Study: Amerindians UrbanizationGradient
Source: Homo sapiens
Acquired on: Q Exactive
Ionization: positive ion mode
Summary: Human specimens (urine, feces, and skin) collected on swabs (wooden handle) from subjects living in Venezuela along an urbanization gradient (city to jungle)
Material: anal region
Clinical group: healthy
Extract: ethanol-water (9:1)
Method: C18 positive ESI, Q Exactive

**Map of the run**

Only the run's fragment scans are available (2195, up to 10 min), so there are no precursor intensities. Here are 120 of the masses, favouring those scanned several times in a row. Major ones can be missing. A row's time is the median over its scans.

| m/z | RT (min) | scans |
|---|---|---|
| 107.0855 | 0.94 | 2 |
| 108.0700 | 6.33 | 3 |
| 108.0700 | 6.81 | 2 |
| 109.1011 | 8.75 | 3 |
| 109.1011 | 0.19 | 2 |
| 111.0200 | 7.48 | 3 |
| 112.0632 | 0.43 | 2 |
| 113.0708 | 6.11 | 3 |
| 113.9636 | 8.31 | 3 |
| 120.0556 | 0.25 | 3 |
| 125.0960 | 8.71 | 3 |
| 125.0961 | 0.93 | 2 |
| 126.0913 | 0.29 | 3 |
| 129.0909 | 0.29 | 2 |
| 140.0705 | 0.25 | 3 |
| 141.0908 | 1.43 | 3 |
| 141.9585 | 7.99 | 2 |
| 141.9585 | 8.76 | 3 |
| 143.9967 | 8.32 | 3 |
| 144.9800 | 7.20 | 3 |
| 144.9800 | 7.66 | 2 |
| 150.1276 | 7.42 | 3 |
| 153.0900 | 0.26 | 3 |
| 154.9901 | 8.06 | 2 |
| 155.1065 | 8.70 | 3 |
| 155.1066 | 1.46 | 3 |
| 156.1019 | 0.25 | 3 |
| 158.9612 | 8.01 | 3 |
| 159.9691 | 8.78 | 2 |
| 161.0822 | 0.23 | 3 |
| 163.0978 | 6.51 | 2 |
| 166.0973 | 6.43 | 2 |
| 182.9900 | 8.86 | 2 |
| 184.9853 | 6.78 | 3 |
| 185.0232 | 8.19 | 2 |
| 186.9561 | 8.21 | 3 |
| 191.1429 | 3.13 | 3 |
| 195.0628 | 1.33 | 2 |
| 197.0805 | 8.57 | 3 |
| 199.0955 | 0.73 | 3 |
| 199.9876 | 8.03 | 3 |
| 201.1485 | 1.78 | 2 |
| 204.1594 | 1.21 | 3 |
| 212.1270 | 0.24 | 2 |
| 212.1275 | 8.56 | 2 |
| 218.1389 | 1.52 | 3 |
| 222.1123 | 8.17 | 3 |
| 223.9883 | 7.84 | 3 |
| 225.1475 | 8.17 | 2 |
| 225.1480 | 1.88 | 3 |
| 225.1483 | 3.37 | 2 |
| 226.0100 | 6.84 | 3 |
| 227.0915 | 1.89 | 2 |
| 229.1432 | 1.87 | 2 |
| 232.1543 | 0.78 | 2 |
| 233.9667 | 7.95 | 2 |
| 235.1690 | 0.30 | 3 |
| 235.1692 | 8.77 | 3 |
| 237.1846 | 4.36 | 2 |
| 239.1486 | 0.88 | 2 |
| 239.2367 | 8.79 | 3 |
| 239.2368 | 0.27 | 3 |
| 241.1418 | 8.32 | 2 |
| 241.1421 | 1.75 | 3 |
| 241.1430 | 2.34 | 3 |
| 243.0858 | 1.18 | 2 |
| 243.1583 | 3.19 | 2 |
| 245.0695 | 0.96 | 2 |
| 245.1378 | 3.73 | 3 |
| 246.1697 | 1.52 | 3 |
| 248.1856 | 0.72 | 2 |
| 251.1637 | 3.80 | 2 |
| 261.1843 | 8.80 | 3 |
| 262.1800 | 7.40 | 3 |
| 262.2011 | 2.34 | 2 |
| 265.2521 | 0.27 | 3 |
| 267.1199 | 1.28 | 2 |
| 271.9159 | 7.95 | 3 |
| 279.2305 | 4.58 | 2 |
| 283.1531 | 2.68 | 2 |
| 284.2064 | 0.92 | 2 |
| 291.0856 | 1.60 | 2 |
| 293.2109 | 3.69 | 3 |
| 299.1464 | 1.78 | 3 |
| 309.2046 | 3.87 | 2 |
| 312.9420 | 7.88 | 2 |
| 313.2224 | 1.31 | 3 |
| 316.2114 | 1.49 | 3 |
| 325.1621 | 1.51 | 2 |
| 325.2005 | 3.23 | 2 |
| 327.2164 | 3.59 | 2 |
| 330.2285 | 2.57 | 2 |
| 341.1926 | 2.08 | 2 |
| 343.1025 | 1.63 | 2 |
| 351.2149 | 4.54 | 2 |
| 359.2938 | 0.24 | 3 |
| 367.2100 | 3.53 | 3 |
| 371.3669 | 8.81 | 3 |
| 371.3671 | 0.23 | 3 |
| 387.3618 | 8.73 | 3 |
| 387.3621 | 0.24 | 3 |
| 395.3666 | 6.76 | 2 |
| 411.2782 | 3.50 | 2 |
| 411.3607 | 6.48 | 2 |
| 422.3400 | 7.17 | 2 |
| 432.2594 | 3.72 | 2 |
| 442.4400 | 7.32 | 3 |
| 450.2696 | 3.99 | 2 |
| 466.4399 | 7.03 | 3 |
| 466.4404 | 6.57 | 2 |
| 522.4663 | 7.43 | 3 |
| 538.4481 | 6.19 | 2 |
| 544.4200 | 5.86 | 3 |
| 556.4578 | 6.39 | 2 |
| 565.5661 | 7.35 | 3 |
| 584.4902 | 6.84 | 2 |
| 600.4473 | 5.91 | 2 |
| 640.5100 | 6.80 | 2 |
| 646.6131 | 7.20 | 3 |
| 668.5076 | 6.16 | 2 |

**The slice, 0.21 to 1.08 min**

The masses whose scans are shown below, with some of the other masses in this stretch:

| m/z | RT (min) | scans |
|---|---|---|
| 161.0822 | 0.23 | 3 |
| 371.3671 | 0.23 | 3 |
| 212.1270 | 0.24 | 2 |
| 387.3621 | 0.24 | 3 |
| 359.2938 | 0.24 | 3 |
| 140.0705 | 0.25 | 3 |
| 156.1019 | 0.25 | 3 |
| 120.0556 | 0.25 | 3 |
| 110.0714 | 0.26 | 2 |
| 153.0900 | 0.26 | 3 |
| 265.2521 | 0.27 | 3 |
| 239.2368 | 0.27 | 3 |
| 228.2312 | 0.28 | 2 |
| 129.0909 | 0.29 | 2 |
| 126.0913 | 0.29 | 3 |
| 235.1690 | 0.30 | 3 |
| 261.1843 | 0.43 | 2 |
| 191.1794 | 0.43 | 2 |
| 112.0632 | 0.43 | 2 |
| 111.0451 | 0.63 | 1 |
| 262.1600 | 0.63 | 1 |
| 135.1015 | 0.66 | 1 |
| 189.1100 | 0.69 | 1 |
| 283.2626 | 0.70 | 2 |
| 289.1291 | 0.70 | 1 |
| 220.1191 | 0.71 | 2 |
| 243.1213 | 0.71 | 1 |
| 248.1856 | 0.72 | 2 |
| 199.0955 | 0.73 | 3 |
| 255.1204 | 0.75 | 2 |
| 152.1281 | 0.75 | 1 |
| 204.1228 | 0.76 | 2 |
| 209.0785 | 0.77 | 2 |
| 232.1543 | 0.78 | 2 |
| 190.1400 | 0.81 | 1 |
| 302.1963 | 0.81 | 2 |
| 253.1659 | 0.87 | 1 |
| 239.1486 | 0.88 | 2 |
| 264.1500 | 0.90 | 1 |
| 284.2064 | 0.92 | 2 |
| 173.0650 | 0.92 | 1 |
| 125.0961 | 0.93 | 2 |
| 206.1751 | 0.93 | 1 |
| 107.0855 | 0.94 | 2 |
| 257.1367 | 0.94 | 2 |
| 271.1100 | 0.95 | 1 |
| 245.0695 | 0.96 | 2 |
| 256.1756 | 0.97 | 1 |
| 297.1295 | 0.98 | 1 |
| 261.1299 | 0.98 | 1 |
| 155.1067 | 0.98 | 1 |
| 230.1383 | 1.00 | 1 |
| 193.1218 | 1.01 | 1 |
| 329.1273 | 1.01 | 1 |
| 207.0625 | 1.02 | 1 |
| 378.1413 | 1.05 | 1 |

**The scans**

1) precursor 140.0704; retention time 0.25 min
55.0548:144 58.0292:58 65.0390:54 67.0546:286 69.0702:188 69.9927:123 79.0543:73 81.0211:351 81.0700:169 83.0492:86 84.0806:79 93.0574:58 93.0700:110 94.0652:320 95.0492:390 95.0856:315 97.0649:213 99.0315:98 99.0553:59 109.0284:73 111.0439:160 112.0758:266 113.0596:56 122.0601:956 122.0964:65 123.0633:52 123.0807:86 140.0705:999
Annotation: The ion is C7H10NO2+. Confidence 0.98.
Annotated peaks:
- m/z 140.0705 precursor
- m/z 122.0601 C7H8NO+ (H2O lost)
- m/z 113.0596 C6H9O2+ (HCN lost)
- m/z 112.0758 C6H10NO+ (CO lost)
- m/z 111.0439 C6H7O2+ (CH3N lost)
- m/z 109.0284 C6H5O2+ (CH5N lost)
- m/z 97.0649 C6H9O+ (HNCO lost)
- m/z 95.0492 C6H7O+ (CH3NO lost)
- m/z 94.0652 C6H8N+ (CH2O2 lost)
- m/z 84.0806 C5H10N+ (C2O2 lost)
- m/z 83.0492 C5H7O+ (C2H3NO lost)
- m/z 81.0700 C6H9+ (CHNO2 lost)
- m/z 81.0211 C4H3NO+•
- m/z 79.0543 C6H7+ (CH3NO2 lost)
- m/z 69.9927 C2NO2+ (C5H10 lost)
- m/z 69.0702 C5H9+ (C2HNO2 lost)
- m/z 67.0546 C5H7+ (C2H3NO2 lost)
- m/z 65.0390 C5H5+ (C2H5NO2 lost)
- m/z 58.0292 C2H4NO+ (C5H6O lost)
- m/z 55.0548 C4H7+ (C3H3NO2 lost)

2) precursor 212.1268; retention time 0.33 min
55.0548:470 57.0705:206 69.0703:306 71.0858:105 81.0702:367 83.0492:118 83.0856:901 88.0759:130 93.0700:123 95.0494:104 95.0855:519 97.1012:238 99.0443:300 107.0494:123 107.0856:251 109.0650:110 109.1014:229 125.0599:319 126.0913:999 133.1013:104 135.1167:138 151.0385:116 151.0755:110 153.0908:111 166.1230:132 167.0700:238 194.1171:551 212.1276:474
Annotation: The ion is C11H18NO3+. Confidence 1.00.
Annotated peaks:
- m/z 212.1276 precursor
- m/z 194.1171 C11H16NO2+ (H2O lost)
- m/z 167.0700 C9H11O3+ (C2H7N lost)
- m/z 166.1230 C10H16NO+ (CH2O2 lost)
- m/z 153.0908 C9H13O2+ (C2H5NO lost)
- m/z 151.0755 C9H11O2+ (C2H7NO lost)
- m/z 135.1167 C10H15+ (CH3NO3 lost)
- m/z 126.0913 C7H12NO+ (C4H6O2 lost)
- m/z 125.0599 C7H9O2+ (C4H9NO lost)
- m/z 109.1014 C8H13+ (C3H5NO3 lost)
- m/z 109.0650 C7H9O+ (C4H9NO2 lost)
- m/z 107.0856 C8H11+ (C3H7NO3 lost)
- m/z 107.0494 C7H7O+ (C4H11NO2 lost)
- m/z 99.0443 C5H7O2+ (C6H11NO lost)
- m/z 97.1012 C7H13+ (C4H5NO3 lost)
- m/z 95.0855 C7H11+ (C4H7NO3 lost)
- m/z 95.0494 C6H7O+ (C5H11NO2 lost)
- m/z 93.0700 C7H9+ (C4H9NO3 lost)
- m/z 88.0759 C4H10NO+ (C7H8O2 lost)
- m/z 83.0856 C6H11+ (C5H7NO3 lost)
- m/z 83.0492 C5H7O+ (C6H11NO2 lost)
- m/z 81.0702 C6H9+ (C5H9NO3 lost)
- m/z 71.0858 C5H11+ (C6H7NO3 lost)
- m/z 69.0703 C5H9+ (C6H9NO3 lost)
- m/z 57.0705 C4H9+ (C7H9NO3 lost)
- m/z 55.0548 C4H7+ (C7H11NO3 lost)

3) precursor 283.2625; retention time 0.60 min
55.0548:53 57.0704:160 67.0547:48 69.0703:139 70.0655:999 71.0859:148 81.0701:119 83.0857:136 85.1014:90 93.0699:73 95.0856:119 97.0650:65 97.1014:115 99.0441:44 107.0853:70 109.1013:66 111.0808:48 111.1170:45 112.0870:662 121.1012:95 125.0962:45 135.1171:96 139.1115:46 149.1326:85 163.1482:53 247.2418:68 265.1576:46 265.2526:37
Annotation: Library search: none. No formula scored well. By mass alone: 109.1013 C8H13+, 97.1014 C7H13+, 97.0650 C6H9O+, 95.0856 C7H11+, 85.1014 C6H13+, 83.0857 C6H11+, 81.0701 C6H9+, 71.0859 C5H11+, 70.0655 C4H8N+, 69.0703 C5H9+, 57.0704 C4H9+, 55.0548 C4H7+. Commonly read as 70.0655 (proline immonium), though other structures fit.

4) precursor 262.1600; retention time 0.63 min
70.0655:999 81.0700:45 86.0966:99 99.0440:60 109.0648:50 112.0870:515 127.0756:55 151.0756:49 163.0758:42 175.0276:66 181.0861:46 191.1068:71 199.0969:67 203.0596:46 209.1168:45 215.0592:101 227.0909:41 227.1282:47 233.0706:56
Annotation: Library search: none. No formula scored well. By mass alone: 127.0756 C7H11O2+, 86.0966 C5H12N+, 70.0655 C4H8N+. Commonly read as 70.0655 (proline immonium), though other structures fit.

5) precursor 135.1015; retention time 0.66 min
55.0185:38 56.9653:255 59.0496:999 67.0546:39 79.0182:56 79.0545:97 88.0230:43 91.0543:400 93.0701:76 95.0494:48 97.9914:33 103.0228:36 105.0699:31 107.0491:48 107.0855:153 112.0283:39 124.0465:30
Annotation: C6H15O3+; most likely C6H14O3 as [M+H]+. No structure assigned. Confidence 0.97. Class: Organooxygen compounds.
Possible structures for C6H14O3 [M+H]+ (probability):
- poly(propylene glycol) macromolecule, CC(O)COC(C)CO, p=0.06
- Diglyme, COCCOCCOC, p=0.04
- other, p=0.90
Annotated peaks:
- m/z 59.0496 C3H7O+ (C3H8O2 lost)

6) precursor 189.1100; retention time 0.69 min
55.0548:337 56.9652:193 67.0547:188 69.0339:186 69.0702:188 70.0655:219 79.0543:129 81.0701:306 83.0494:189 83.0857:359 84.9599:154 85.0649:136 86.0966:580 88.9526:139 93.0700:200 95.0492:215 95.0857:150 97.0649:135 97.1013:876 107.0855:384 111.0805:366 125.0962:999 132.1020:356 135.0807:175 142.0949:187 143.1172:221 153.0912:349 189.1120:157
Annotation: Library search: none. No formula scored well. By mass alone: 86.0966 C5H12N+, 70.0655 C4H8N+. Commonly read as 86.0966 (leucine or isoleucine immonium), 70.0655 (proline immonium), though other structures fit.

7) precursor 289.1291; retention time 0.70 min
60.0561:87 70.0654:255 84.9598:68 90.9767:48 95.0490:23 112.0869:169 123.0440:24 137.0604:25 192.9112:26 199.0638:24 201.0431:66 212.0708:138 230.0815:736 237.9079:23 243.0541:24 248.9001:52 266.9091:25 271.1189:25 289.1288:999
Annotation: Best formula C14H16N4O3 as [M+H]+; not identified further.
Annotated peaks:
- m/z 289.1288 precursor
- m/z 230.0815 C13H12NO3+ (CH5N3 lost)
- m/z 212.0708 C13H10NO2+ (CH7N3O lost)
- m/z 112.0869 C5H10N3+ (C9H7NO3 lost)
- m/z 70.0654 C4H8N+

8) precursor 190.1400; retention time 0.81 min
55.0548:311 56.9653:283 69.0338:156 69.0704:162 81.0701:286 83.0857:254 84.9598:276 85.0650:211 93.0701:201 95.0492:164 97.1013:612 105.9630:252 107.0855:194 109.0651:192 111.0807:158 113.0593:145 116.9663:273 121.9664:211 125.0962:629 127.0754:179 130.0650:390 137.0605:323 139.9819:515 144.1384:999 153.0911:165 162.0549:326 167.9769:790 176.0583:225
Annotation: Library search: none. No formula scored well.

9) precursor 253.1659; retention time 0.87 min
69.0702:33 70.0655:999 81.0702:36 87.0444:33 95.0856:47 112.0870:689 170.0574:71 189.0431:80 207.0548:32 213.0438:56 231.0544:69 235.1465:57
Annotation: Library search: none. Ranked ion formulas (unconfirmed): C12H21N4O2+ 0.11. By mass alone: 70.0655 C4H8N+. Commonly read as 70.0655 (proline immonium), though other structures fit.

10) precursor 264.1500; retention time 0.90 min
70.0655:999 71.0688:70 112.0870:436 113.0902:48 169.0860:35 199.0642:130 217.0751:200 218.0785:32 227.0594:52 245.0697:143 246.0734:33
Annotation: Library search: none. Ranked ion formulas (unconfirmed): C17H18N3+ 0.12. By mass alone: 70.0655 C4H8N+. Commonly read as 70.0655 (proline immonium), though other structures fit.

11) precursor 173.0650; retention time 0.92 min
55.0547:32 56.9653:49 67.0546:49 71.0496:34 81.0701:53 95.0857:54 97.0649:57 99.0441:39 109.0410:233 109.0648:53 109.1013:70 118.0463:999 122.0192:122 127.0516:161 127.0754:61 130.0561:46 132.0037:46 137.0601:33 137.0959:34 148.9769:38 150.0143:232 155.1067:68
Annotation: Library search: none. No formula scored well. By mass alone: 109.1013 C8H13+, 95.0857 C7H11+, 81.0701 C6H9+.

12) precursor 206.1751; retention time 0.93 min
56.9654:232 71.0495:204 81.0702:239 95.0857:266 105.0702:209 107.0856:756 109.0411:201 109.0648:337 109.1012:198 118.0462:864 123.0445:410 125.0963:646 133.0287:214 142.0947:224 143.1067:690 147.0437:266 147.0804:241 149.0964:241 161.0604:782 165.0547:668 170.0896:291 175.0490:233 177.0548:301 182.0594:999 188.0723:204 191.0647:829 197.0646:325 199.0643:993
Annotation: C10H24NO3+; most likely C10H20O3 as [M+NH4]+. No structure assigned. Much of the strong signal is not assigned to this ion.

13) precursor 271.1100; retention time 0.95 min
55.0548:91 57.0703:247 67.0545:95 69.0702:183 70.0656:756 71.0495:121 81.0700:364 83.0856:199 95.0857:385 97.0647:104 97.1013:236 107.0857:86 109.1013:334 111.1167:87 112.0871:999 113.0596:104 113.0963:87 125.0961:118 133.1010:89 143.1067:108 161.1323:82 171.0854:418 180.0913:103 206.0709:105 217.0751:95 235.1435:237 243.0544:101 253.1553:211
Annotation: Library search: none. No formula scored well. By mass alone: 161.1323 C12H17+, 113.0963 C7H13O+, 111.1167 C8H15+, 109.1013 C8H13+, 107.0857 C8H11+, 97.1013 C7H13+, 95.0857 C7H11+, 83.0856 C6H11+, 81.0700 C6H9+, 71.0495 C4H7O+, 70.0656 C4H8N+, 69.0702 C5H9+, 67.0545 C5H7+, 57.0703 C4H9+, 55.0548 C4H7+. Commonly read as 70.0656 (proline immonium), though other structures fit.

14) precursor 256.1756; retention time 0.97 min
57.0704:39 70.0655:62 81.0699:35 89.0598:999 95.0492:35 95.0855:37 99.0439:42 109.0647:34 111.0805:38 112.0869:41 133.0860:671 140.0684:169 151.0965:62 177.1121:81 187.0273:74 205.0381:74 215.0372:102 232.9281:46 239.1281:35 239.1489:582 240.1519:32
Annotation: Likely pentaethylene glycol, OCCOCCOCCOCCOCCO (C10H22O6, [M+NH4]+). Confidence 0.87. Class: Organooxygen compounds.
Possible structures for C10H22O6 [M+NH4]+ (probability):
- pentaethylene glycol, OCCOCCOCCOCCOCCO, p=0.87
- other, p=0.13
Annotated peaks:
- m/z 239.1489 C10H23O6+ (NH3 lost)
- m/z 177.1121 C8H17O4+
- m/z 151.0965 C6H15O4+ (C4H11NO2 lost)
- m/z 99.0439 C5H7O2+
- m/z 89.0598 C4H9O2+

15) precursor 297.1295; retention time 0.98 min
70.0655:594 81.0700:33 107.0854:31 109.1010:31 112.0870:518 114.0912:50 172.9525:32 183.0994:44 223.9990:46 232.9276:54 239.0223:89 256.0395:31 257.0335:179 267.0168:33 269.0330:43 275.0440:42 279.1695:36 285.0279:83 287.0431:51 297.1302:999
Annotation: Likely inorganic or metal-containing ion. This scan alone may not settle the call. Confidence 0.69.

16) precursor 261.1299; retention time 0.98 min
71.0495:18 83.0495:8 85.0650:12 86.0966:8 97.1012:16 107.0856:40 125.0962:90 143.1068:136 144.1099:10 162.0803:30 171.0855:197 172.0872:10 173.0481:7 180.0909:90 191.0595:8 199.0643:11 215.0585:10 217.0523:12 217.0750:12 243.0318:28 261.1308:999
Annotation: Comes out with scan 14, and together they fit one molecule, C10H22O6, as [M+NH4]+ there and [M+Na]+ here. That would make the ion C10H22NaO6+.

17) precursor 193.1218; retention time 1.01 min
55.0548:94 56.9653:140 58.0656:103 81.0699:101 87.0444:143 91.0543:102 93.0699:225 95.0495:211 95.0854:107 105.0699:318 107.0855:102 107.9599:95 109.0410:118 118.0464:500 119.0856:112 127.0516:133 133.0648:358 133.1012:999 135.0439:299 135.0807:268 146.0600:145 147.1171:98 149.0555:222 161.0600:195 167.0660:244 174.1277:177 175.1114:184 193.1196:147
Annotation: C12H17O2+; most likely C12H16O2 as [M+H]+. No structure assigned. Confidence 0.87.
Annotated peaks:
- m/z 175.1114 C12H15O+ (H2O lost)
- m/z 147.1171 C11H15+ (CH2O2 lost)
- m/z 135.0439 C8H7O2+ (C4H10 lost)
- m/z 133.0648 C9H9O+ (C3H8O lost)
- m/z 119.0856 C9H11+ (C3H6O2 lost)
- m/z 107.0855 C8H11+ (C4H6O2 lost)
- m/z 105.0699 C8H9+ (C4H8O2 lost)
- m/z 95.0854 C7H11+ (C5H6O2 lost)
- m/z 95.0495 C6H7O+ (C6H10O lost)
- m/z 93.0699 C7H9+ (C5H8O2 lost)
- m/z 91.0543 C7H7+ (C5H10O2 lost)
- m/z 87.0444 C4H7O2+ (C8H10 lost)
- m/z 81.0699 C6H9+ (C6H8O2 lost)
- m/z 55.0548 C4H7+ (C8H10O2 lost)

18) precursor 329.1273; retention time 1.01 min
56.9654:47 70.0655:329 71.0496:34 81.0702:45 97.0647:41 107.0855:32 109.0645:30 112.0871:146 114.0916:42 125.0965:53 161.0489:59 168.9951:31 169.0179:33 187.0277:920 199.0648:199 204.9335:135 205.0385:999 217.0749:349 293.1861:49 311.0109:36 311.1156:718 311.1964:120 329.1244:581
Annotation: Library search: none. Ranked ion formulas (unconfirmed): C13H21N4O4S+ 0.27. By mass alone: 70.0655 C4H8N+. Commonly read as 70.0655 (proline immonium), though other structures fit.

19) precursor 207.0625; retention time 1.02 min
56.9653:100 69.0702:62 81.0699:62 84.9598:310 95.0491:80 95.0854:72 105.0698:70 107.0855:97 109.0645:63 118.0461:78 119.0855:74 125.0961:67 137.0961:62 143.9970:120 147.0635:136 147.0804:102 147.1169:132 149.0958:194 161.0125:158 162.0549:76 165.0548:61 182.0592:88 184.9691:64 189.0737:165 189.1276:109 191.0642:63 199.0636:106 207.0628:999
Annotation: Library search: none. No formula scored well. By mass alone: 107.0855 C8H11+, 105.0698 C8H9+, 95.0854 C7H11+, 81.0699 C6H9+, 69.0702 C5H9+.

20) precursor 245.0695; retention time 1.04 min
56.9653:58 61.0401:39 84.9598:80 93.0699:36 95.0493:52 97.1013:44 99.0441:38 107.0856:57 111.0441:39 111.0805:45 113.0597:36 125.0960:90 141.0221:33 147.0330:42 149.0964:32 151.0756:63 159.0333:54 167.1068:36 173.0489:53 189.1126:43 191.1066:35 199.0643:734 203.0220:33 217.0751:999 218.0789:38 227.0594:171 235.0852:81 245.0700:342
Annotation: Likely metal adduct ion. Confidence 0.85.

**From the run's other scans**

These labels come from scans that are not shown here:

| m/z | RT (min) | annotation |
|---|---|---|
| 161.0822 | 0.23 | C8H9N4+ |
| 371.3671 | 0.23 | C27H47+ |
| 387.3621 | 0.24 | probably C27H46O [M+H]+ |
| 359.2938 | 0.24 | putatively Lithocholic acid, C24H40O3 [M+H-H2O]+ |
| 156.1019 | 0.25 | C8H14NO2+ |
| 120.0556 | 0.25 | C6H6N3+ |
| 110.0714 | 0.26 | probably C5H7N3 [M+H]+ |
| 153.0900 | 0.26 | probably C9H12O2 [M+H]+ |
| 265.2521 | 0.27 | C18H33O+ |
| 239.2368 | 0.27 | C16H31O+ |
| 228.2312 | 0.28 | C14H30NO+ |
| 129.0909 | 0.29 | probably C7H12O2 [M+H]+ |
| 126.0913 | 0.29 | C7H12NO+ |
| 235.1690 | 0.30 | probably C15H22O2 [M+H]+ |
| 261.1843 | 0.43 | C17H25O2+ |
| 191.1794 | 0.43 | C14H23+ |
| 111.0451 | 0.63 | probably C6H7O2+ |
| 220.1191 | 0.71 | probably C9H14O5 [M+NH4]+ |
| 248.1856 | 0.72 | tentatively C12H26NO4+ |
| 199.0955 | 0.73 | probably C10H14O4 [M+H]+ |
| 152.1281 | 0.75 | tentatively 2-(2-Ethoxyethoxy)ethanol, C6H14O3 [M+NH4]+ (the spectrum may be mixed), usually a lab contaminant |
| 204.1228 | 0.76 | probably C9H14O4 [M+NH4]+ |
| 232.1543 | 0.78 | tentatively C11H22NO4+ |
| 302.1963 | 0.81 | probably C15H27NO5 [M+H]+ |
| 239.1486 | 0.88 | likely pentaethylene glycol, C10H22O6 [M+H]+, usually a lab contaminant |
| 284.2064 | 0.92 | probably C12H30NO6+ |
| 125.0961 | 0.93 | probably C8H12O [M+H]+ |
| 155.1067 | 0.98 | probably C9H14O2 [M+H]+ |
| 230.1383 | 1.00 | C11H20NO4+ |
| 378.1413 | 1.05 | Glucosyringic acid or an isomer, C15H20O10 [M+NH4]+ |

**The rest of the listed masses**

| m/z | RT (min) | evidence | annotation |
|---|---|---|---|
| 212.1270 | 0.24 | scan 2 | C11H18NO3+ |
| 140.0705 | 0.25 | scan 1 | C7H10NO2+ |
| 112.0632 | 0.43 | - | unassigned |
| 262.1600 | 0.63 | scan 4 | unassigned |
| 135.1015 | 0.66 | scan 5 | probably C6H14O3 [M+H]+ |
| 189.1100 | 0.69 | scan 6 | unassigned |
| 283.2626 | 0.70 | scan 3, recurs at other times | unassigned (perhaps background, or a peak's tail) |
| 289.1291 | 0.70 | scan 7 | probably C14H16N4O3 [M+H]+ |
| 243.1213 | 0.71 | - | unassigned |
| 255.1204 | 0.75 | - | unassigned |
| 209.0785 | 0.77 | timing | probably [M+Na]+ of the molecule that gives 204.1228 (C9H14O4) |
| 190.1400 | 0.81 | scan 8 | unassigned |
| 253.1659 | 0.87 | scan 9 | unassigned |
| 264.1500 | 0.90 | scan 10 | unassigned |
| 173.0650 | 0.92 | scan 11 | unassigned |
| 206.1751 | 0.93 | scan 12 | probably C10H20O3 [M+NH4]+ (the spectrum may be mixed) |
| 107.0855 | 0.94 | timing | probably [M+H-H2O]+ of the molecule that gives 125.0961 (C8H12O) |
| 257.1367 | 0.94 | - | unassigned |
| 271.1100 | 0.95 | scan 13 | unassigned |
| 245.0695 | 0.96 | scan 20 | probably a metal adduct ion |
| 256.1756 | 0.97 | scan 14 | likely pentaethylene glycol, C10H22O6 [M+NH4]+, usually a lab contaminant |
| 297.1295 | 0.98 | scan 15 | probably an inorganic or metal-containing ion |
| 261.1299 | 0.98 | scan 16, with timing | probably [M+Na]+ of the molecule that gives 256.1756 (likely pentaethylene glycol), usually a lab contaminant |
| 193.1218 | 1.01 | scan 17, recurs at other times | probably C12H16O2 [M+H]+ (perhaps background, or a peak's tail) |
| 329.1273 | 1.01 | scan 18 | unassigned |
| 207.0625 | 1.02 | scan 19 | unassigned |

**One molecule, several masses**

- At 0.76 min, 2 masses probably come from one molecule, C9H14O4: 204.1228 [M+NH4]+ and 209.0785 [M+Na]+.
- At 0.93 min, 2 masses probably come from one molecule, C8H12O: 125.0961 [M+H]+ and 107.0855 [M+H-H2O]+.
- At 0.97 min, 2 masses probably come from one molecule, likely pentaethylene glycol (C10H22O6), usually a lab contaminant: 256.1756 [M+NH4]+ and 261.1299 [M+Na]+.